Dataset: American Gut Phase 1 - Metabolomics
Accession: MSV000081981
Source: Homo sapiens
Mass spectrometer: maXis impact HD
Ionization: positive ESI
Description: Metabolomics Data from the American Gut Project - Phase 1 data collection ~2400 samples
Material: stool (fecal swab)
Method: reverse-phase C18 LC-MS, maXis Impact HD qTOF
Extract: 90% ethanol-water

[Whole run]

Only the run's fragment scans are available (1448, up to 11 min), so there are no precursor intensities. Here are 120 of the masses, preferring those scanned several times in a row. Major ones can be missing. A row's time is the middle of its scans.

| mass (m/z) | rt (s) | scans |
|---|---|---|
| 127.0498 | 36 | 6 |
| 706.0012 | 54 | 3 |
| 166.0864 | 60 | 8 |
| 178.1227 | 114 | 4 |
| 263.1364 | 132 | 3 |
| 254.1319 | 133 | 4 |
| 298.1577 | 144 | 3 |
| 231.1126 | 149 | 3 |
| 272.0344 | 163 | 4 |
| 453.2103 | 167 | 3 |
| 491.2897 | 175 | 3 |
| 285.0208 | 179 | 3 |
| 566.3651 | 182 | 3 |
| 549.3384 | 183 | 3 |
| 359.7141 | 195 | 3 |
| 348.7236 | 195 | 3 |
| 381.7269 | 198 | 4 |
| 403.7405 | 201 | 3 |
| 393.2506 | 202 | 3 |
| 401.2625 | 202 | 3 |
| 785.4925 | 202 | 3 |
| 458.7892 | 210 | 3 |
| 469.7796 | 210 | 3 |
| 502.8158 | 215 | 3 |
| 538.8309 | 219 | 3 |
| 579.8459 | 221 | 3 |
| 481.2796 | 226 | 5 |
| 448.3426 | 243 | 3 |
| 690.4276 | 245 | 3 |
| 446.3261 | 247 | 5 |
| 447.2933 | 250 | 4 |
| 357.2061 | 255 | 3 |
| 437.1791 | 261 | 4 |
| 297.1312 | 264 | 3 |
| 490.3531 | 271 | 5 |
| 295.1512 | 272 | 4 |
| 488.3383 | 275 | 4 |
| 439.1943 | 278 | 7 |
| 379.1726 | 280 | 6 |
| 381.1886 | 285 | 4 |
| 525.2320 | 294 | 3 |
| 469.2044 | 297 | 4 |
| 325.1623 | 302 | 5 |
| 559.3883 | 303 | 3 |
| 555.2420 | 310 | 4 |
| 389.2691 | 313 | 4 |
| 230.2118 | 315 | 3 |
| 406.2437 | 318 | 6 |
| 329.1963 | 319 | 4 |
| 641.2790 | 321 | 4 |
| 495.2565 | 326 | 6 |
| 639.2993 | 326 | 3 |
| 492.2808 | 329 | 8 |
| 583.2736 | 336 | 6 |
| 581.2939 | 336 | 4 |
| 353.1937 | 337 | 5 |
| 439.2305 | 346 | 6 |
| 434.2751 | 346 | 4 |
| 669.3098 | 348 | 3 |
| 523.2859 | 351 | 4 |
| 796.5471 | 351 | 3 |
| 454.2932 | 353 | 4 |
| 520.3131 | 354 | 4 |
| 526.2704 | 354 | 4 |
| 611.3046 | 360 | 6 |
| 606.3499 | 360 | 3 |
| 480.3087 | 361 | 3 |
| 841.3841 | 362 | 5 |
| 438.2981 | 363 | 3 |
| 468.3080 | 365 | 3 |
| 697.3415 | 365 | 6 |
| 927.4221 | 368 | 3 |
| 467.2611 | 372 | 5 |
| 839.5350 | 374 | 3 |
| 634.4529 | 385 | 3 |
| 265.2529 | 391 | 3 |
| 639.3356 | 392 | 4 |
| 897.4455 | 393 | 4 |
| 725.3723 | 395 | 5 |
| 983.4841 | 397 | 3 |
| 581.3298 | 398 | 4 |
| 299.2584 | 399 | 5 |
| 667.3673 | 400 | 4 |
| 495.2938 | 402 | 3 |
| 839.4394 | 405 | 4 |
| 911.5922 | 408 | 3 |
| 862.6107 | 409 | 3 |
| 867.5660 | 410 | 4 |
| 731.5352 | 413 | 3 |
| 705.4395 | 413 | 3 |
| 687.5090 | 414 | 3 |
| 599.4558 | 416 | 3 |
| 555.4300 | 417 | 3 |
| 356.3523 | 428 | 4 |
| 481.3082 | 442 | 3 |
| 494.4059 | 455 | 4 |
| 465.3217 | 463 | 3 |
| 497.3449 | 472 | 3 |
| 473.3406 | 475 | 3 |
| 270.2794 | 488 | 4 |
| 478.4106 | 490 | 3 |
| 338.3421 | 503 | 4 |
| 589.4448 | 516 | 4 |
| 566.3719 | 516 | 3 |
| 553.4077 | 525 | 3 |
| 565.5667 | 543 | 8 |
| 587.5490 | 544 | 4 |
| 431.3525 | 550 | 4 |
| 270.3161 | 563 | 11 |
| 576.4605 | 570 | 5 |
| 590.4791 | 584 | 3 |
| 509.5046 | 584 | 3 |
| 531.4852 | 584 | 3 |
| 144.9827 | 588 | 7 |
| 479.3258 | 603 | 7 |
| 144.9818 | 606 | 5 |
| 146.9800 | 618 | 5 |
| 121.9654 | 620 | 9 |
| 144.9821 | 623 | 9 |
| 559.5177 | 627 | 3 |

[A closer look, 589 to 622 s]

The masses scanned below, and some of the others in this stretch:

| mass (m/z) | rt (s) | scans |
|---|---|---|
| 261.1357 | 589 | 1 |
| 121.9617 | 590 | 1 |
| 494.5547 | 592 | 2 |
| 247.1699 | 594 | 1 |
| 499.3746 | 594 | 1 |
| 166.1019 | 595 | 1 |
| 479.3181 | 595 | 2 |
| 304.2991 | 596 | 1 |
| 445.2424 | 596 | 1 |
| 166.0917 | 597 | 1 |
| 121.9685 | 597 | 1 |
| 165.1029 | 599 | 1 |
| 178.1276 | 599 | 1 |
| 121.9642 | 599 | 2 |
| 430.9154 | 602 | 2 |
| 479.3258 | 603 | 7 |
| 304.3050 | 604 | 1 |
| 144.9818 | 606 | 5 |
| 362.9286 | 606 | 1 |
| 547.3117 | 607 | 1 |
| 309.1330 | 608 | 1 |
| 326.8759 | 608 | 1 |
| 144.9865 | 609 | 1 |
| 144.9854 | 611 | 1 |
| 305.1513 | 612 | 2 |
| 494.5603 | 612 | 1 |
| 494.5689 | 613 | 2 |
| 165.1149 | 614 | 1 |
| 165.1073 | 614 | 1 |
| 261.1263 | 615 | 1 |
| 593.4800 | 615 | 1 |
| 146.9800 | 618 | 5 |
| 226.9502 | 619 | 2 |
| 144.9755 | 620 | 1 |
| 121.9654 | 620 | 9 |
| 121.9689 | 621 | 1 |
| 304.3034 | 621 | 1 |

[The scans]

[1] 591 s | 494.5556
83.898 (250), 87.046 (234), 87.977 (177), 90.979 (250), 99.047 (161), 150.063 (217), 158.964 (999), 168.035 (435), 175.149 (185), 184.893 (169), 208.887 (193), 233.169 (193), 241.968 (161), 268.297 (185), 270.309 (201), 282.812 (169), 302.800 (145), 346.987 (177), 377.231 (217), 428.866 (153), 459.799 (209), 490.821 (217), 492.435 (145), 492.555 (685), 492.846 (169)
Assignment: Likely inorganic or metal-containing ion.

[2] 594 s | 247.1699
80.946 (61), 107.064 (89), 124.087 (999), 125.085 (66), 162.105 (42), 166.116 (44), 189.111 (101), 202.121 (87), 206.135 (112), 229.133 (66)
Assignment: Tentative composition C16H23O2+. This scan alone may not settle the call.

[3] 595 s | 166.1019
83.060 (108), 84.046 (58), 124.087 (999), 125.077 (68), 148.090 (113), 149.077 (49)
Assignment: Precursor loses H2O to 148.090. No formula scored well. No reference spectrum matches.

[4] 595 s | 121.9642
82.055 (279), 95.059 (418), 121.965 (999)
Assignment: Likely inorganic or metal-containing ion. This scan alone may not settle the call.

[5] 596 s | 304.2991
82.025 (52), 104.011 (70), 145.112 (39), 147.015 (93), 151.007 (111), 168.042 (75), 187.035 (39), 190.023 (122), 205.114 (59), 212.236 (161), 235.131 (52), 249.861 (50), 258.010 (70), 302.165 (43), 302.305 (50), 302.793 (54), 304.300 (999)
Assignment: Tentative composition C21H38N+.

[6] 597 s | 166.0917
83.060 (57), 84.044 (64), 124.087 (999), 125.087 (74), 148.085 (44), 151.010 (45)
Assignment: No formula scored well. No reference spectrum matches.

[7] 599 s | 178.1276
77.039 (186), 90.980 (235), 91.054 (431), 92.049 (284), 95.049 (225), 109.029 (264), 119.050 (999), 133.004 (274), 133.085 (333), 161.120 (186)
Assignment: No formula scored well. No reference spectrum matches.

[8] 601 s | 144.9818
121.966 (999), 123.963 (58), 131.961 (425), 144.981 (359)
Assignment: Likely inorganic or metal-containing ion.

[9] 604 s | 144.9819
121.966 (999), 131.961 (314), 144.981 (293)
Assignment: Likely inorganic or metal-containing ion.

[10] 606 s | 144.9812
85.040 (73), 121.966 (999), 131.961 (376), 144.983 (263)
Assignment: Likely inorganic or metal-containing ion.

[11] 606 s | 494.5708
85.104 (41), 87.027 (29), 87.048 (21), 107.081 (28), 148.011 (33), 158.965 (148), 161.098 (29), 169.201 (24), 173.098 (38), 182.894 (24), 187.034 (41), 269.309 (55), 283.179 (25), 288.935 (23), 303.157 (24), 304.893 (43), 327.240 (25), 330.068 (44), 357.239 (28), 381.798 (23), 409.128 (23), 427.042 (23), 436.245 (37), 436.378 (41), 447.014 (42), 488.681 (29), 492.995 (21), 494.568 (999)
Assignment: Low-mass fragments fit 107.081 C3H11N2O2+. No formula scored well. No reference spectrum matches.

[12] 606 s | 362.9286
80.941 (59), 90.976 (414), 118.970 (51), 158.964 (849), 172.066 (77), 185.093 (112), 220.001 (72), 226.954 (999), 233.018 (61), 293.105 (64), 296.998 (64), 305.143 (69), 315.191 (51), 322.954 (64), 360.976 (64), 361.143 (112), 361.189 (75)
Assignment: Likely salt cluster ion.

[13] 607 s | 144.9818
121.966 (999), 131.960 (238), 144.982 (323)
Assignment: Likely inorganic or metal-containing ion.

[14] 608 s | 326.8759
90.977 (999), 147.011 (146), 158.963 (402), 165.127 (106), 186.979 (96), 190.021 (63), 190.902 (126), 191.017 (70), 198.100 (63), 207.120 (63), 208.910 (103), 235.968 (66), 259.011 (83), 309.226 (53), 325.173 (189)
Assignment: Likely inorganic or metal-containing ion.

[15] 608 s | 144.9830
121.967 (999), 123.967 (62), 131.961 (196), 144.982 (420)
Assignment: Likely inorganic or metal-containing ion.

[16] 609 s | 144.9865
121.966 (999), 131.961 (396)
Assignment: Likely inorganic or metal-containing ion.

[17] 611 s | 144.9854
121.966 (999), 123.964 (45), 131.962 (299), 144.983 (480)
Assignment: Likely inorganic or metal-containing ion. This scan alone may not settle the call.

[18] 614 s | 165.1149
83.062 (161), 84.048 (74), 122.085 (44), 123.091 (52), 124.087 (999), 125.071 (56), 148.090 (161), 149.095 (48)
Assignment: Low-mass fragments fit 123.091 C7H11N2+. No formula scored well. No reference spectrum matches.

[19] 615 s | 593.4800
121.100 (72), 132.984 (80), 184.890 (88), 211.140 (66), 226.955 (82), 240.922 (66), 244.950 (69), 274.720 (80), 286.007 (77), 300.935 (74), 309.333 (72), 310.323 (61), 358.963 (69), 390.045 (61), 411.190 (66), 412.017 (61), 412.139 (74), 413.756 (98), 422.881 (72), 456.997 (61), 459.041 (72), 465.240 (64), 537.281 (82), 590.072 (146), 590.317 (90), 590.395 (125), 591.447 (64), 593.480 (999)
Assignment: Tentative composition C36H65O6+. This scan alone may not settle the call.

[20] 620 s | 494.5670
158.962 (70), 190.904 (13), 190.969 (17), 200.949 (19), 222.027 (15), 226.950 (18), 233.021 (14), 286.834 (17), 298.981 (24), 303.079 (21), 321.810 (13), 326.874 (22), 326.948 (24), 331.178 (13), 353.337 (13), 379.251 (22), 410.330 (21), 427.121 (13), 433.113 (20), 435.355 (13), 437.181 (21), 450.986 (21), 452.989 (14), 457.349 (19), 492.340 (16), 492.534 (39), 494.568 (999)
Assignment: Tentative composition C34H72N+. This scan alone may not settle the call.

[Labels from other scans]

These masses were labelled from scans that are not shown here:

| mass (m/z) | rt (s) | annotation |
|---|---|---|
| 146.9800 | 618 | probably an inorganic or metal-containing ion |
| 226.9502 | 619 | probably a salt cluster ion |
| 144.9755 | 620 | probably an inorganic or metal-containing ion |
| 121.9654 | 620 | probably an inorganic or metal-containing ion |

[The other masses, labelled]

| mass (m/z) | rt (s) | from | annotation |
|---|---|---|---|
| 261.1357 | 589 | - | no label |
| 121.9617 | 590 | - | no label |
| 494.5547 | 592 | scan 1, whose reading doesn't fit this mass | no label |
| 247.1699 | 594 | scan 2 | tentatively C16H23O2+ |
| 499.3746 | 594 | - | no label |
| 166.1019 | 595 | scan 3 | no label |
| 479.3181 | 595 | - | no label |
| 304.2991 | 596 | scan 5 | tentatively C21H38N+ |
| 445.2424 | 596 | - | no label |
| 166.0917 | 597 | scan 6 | no label |
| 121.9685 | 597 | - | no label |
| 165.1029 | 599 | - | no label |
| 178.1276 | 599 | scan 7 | no label |
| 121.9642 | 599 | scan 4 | probably an inorganic or metal-containing ion |
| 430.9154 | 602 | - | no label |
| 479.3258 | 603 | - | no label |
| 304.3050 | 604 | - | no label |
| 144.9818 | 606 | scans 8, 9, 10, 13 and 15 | probably an inorganic or metal-containing ion |
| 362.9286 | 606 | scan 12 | probably a salt cluster ion |
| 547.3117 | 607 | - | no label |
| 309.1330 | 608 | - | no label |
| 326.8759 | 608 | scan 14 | probably an inorganic or metal-containing ion |
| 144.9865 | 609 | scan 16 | probably an inorganic or metal-containing ion |
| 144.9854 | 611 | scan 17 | probably an inorganic or metal-containing ion |
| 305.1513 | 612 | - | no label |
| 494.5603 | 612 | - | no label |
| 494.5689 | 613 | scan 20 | tentatively C34H72N+ |
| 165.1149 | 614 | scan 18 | no label |
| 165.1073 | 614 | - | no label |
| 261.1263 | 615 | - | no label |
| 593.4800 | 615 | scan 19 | tentatively C36H65O6+ |
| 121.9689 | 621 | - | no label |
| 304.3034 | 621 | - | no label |